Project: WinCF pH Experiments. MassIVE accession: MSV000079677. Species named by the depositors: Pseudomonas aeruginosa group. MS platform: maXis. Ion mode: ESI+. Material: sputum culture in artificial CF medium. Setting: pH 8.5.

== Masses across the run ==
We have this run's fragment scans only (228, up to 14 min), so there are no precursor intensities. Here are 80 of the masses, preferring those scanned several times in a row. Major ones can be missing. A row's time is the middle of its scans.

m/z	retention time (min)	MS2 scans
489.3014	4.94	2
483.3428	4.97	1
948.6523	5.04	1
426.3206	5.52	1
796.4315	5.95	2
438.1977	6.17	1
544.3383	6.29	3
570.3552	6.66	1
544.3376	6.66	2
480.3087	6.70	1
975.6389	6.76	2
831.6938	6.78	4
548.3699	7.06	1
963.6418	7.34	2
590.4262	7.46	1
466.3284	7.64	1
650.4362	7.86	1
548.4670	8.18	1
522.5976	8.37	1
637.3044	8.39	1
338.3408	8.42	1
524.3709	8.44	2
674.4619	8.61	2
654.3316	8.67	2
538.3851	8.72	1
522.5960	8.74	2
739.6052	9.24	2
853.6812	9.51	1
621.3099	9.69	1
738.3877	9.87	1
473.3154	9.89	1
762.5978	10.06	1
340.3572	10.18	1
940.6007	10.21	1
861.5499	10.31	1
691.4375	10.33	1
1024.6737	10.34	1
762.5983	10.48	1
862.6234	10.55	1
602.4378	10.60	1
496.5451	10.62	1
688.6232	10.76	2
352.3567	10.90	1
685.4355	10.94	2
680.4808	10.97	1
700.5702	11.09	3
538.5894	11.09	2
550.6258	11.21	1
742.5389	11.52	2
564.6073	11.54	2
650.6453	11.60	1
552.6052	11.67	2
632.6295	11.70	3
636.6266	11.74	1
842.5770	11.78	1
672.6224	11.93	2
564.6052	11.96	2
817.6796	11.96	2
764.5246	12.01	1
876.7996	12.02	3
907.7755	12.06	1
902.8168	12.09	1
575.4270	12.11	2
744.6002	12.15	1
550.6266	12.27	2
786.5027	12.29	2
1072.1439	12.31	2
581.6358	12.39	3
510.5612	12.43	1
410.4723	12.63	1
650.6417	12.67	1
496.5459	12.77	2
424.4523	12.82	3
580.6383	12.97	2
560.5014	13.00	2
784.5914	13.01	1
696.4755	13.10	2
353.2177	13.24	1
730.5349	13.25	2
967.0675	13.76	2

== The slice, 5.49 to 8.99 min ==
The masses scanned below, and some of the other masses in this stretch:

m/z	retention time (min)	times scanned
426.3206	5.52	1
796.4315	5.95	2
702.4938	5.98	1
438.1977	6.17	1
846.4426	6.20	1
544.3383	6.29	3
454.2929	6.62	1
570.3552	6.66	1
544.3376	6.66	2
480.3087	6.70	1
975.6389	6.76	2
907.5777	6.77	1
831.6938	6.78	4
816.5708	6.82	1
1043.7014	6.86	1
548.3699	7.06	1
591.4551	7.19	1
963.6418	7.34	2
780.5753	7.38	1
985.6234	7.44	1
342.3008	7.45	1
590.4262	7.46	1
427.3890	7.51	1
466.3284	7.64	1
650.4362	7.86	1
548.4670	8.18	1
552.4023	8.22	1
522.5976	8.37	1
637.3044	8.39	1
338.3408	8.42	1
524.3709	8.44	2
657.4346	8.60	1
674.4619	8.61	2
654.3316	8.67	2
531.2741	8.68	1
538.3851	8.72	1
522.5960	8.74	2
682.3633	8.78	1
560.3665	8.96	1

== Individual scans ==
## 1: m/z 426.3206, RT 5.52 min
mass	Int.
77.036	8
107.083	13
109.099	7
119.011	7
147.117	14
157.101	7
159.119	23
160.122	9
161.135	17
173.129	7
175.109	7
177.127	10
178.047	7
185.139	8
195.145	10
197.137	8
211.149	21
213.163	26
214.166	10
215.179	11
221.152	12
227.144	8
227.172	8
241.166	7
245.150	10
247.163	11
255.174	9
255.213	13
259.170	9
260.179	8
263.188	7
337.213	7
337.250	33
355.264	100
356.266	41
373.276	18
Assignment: [M+NH4]+ of C24H40O5; a weak lead is cholic acid, CC(CCC(=O)O)C1CCC2C3C(O)CC4CC(O)CCC4(C)C3CC(O)C12C or something close to it.

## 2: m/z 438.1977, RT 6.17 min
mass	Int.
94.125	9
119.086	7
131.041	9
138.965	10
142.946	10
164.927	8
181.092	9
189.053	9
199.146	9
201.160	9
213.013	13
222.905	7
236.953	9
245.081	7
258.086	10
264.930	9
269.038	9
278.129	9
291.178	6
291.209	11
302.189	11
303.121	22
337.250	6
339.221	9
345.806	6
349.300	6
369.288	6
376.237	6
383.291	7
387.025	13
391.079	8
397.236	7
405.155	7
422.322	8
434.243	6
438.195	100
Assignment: Tentative composition C24H30NaO6+. What was isolated is the M+1 isotope of that ion.

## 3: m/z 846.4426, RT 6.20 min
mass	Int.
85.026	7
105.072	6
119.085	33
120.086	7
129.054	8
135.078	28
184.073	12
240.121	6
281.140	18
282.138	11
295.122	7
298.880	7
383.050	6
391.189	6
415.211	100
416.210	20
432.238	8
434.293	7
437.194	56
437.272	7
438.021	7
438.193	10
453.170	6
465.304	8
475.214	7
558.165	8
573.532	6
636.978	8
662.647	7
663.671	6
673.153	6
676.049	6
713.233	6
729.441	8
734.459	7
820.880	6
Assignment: Tentative composition C48H64NO12+. Another ion of the same compound would help confirm this.
Fragment ions:
- 119.085 C9H11+
- 129.054 C6H9O3+
- 240.121 C12H18NO4+
- 282.138 C22H18+•
- 391.189 C25H27O4+
- 415.211 C24H31O6+
- 416.210 C16H34NO11+
- 432.238 C24H34NO6+
- 437.194 C26H29O6+
- 437.272 C21H41O9+
- 438.193 C25H28NO6+
- 453.170 C29H25O5+
- 465.304 C23H45O9+

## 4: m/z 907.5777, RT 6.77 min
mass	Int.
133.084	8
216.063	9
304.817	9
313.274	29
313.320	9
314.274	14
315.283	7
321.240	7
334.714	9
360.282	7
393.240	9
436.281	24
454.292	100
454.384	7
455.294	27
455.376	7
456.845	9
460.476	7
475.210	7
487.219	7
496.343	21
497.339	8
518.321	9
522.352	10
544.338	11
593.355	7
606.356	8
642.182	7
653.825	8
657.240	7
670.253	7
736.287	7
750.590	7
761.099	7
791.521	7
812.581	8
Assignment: Tentative composition C42H89N2O14P2+.
Fragment ions:
- 216.063 C5H15NO6P+
- 313.274 C19H37O3+
- 313.320 C19H41N2O+
- 321.240 C20H33O3+
- 436.281 C21H43NO6P+
- 522.352 C26H53NO7P+

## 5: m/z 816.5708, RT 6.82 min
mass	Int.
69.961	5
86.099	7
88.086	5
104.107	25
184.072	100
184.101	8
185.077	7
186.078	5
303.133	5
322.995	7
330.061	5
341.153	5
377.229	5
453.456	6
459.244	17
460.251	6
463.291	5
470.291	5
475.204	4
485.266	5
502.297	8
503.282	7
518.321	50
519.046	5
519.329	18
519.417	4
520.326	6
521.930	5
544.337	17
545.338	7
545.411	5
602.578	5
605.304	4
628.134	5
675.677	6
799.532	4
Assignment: Tentatively the lipid PC 36:3;O2 (C44H82NO10P, [M+H]+). A better scan would help confirm this.
Fragment ions:
- 104.107 C5H14NO+
- 485.266 C25H42O7P+
- 519.329 C23H52O10P+
- 519.417 C29H60O5P+
- 520.326 C22H51NO10P+
- 544.337 C28H51NO7P+

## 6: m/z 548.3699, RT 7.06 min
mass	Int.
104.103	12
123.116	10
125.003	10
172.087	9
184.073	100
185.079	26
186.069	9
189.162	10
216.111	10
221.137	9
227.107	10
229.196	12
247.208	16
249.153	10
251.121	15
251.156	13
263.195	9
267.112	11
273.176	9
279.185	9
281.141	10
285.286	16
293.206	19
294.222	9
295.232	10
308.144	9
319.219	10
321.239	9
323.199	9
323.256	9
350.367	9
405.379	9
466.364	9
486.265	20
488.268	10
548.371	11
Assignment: Tentative composition C28H55NO7P+. A better scan would help confirm this.

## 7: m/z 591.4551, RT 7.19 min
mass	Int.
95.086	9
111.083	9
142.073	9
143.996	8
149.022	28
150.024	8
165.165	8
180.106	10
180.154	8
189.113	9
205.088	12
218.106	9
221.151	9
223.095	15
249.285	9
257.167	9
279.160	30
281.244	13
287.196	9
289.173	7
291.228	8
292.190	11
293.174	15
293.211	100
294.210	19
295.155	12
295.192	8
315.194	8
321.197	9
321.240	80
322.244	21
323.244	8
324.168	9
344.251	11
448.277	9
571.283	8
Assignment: Small ions: 165.165 C12H21+, 95.086 C7H11+.

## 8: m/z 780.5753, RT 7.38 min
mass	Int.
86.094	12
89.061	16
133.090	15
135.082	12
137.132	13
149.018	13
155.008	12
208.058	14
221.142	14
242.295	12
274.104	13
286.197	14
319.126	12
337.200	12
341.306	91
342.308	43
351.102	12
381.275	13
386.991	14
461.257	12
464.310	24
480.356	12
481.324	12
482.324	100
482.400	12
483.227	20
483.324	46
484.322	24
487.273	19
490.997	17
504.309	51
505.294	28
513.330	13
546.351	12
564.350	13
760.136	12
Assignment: Tentative composition C41H83NO10P+. This spectrum alone may not be enough to confirm it.

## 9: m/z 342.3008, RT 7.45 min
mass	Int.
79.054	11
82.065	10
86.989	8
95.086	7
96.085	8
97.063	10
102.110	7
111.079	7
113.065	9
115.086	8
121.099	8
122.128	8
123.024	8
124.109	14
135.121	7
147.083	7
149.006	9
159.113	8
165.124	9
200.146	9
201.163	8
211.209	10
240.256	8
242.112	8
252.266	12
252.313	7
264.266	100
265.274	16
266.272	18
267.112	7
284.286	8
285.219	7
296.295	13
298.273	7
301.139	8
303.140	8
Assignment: Ion formula C20H40NO3+; adduct and structure open.

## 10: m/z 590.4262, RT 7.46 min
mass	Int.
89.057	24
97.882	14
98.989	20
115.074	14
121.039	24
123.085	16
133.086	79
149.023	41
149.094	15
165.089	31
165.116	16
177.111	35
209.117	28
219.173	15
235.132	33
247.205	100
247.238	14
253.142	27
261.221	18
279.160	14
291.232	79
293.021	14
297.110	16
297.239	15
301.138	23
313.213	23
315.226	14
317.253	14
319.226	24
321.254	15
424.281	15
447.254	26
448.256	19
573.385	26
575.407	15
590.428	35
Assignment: Tentative composition C31H60NO9+. Class: Phenol ethers.
Fragment ions:
- 149.023 C8H5O3+
- 209.117 C12H17O3+
- 219.173 C15H23O+
- 235.132 C14H19O3+
- 247.205 C17H27O+
- 253.142 C14H21O4+
- 261.221 C18H29O+
- 279.160 C16H23O4+
- 291.232 C19H31O2+
- 319.226 C20H31O3+
- 448.256 C21H38NO9+
- 590.428 precursor

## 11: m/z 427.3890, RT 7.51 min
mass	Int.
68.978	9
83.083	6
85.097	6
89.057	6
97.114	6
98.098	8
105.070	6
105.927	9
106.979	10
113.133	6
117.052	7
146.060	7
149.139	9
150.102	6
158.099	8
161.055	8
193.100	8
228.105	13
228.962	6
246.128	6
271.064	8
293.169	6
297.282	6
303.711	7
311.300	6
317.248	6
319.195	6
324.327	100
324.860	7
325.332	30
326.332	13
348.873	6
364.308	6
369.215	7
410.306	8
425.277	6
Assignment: Tentative composition C25H51N2O3+.
Ranked candidates for C25H50N2O3 [M+H]+:
- carboxymethyl-dimethyl-[3-(octadecanoylamino)propyl]azanium, CCCCCCCCCCCCCCCCCC(=O)NCCC[N+](C)(C)CC(=O)[O-], p=37%
- CC(C)CCCCCCCCCCCCCCC(=O)NCCC[N+](C)(C)CC(=O)[O-], p=3%
- not listed, p=60%
Fragment ions:
- 105.070 C8H9+
- 113.133 C8H17+
- 324.327 C21H42NO+

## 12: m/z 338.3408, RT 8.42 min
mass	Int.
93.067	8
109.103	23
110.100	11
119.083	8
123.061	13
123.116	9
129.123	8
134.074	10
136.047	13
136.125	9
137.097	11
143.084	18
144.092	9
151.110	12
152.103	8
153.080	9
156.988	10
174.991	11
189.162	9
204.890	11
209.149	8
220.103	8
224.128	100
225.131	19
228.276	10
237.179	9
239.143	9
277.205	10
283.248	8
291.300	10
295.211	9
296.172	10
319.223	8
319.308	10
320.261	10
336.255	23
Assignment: Small ions: 137.097 C9H13O+, 123.116 C9H15+.

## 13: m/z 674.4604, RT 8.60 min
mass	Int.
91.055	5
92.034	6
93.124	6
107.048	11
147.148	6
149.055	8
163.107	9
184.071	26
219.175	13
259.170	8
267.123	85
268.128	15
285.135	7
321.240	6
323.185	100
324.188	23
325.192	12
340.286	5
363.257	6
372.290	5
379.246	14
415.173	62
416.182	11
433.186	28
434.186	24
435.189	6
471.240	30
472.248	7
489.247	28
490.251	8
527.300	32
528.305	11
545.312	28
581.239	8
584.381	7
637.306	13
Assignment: Ion C39H64NO8+, likely [M+NH4]+ of C39H60O8; structure open.
Ranked candidates for C39H60O8 [M+NH4]+:
- CC(C)(C)c1cc(CCC(=O)OCC(CO)(CO)COC(=O)CCc2cc(C(C)(C)C)c(O)c(C(C)(C)C)c2)cc(C(C)(C)C)c1O, p=54%
- not listed, p=46%
Fragment ions:
- 91.055 C7H7+
- 219.175 C15H23O+
- 259.170 C17H23O2+
- 267.123 C14H19O5+
- 323.185 C18H27O5+
- 340.286 C20H38NO3+
- 372.290 C24H38NO2+
- 379.246 C22H35O5+
- 416.182 C23H28O7+•
- 433.186 C23H29O8+
- 489.247 C27H37O8+
- 545.312 C31H45O8+

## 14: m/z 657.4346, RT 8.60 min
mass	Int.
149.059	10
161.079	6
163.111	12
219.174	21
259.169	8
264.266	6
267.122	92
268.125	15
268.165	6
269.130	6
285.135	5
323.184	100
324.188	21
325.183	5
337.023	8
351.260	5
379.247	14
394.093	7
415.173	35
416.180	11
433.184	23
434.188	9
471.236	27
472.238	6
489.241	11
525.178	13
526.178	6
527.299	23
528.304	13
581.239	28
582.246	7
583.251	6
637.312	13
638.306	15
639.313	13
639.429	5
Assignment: Appears at about the same time as scan 13, and the two masses fit one molecule, C39H60O8, as [M+NH4]+ there and [M+H]+ here. [M+H]+ of C39H60O8; a weak lead is CC(C)(C)c1cc(CCC(=O)OCC(CO)(CO)COC(=O)CCc2cc(C(C)(C)C)c(O)c(C(C)(C)C)c2)cc(C(C)(C)C)c1O or something close to it. Class: Benzene and substituted derivatives.
Ranked candidates for C39H60O8 [M+H]+:
- CC(C)(C)c1cc(CCC(=O)OCC(CO)(CO)COC(=O)CCc2cc(C(C)(C)C)c(O)c(C(C)(C)C)c2)cc(C(C)(C)C)c1O, p=41%
- CC(C)(C)c1cc(CCC(=O)OCC(C)(COC(=O)CCc2cc(C(C)(C)C)c(O)c(C(C)(C)C)c2)C(O)O)cc(C(C)(C)C)c1O, p=7%
- not listed, p=52%
Fragment ions:
- 149.059 C9H9O2+
- 163.111 C11H15O+
- 219.174 C15H23O+
- 259.169 C17H23O2+
- 267.122 C14H19O5+
- 323.184 C18H27O5+
- 379.247 C22H35O5+
- 415.173 C23H27O7+
- 416.180 C23H28O7+•
- 433.184 C23H29O8+
- 471.236 C27H35O7+
- 527.299 C31H43O7+
- 528.304 C31H44O7+•
- 639.429 C39H59O7+ loss of H2O

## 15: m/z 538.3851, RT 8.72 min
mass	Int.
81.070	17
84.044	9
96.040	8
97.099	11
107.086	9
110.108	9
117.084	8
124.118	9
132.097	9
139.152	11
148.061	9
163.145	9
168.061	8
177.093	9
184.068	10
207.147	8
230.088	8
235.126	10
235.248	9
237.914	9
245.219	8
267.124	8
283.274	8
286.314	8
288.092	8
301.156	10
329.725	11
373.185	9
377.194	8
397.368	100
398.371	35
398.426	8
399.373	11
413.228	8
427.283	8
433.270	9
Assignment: Tentative composition C27H57NO7P+. Class: Glycerophospholipids.
Fragment ions:
- 81.070 C6H9+
- 84.044 C4H6NO+
- 107.086 C8H11+
- 148.061 C5H10NO4+
- 397.368 C25H49O3+
- 427.283 C20H44O7P+

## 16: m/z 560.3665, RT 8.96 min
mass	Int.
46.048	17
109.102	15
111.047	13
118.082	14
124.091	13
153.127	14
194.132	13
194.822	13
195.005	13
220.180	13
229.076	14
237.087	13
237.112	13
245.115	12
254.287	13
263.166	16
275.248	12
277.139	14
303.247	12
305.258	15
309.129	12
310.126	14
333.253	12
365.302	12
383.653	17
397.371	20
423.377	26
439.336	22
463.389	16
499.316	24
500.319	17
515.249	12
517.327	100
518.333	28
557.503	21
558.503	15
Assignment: Tentative composition C27H56NNaO7P+. A better scan would help confirm this.

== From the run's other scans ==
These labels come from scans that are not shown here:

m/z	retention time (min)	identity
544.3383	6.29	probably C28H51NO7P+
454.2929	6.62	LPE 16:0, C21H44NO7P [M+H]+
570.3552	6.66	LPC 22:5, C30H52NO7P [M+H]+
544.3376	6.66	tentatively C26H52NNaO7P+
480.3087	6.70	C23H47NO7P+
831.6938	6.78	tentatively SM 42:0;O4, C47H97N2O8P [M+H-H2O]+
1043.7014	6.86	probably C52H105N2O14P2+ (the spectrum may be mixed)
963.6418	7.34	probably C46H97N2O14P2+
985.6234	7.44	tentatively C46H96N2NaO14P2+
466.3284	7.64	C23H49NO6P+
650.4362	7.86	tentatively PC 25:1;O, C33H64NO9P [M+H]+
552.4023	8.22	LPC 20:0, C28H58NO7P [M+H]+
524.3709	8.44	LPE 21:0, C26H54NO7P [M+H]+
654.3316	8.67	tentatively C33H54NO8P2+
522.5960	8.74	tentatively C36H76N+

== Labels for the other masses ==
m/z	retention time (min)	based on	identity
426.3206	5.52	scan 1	tentatively cholic acid or an isomer, C24H40O5 [M+NH4]+
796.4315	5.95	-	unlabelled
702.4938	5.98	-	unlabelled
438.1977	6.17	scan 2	perhaps an isotope peak of C24H30NaO6+
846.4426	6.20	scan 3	tentatively C48H64NO12+
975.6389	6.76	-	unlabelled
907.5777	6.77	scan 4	tentatively C42H89N2O14P2+
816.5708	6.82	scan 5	tentatively PC 36:3;O2, C44H82NO10P [M+H]+
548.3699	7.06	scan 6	tentatively C28H55NO7P+
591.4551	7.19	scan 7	unlabelled
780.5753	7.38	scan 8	tentatively C41H83NO10P+
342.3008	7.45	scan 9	probably C20H40NO3+
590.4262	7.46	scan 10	tentatively C31H60NO9+
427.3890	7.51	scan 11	tentatively C25H51N2O3+
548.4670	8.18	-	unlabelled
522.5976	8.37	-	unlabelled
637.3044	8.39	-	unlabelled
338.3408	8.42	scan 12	unlabelled
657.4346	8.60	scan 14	tentatively CC(C)(C)c1cc(CCC(=O)OCC(CO)(CO)COC(=O)CCc2cc(C(C)(C)C)c(O)c(C(C)(C)C)c2)cc(C(C)(C)C)c1O or an isomer, C39H60O8 [M+H]+, usually a lab contaminant
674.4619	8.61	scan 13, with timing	probably [M+NH4]+ of the molecule that gives 657.4346 (C39H60O8), usually a lab contaminant
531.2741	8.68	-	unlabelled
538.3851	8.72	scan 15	tentatively C27H57NO7P+
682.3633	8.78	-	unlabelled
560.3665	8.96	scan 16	tentatively C27H56NNaO7P+

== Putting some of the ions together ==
- At 8.60 min, 2 masses probably come from one molecule, tentatively CC(C)(C)c1cc(CCC(=O)OCC(CO)(CO)COC(=O)CCc2cc(C(C)(C)C)c(O)c(C(C)(C)C)c2)cc(C(C)(C)C)c1O or an isomer (C39H60O8), usually a lab contaminant: 657.4346 [M+H]+ and 674.4619 [M+NH4]+.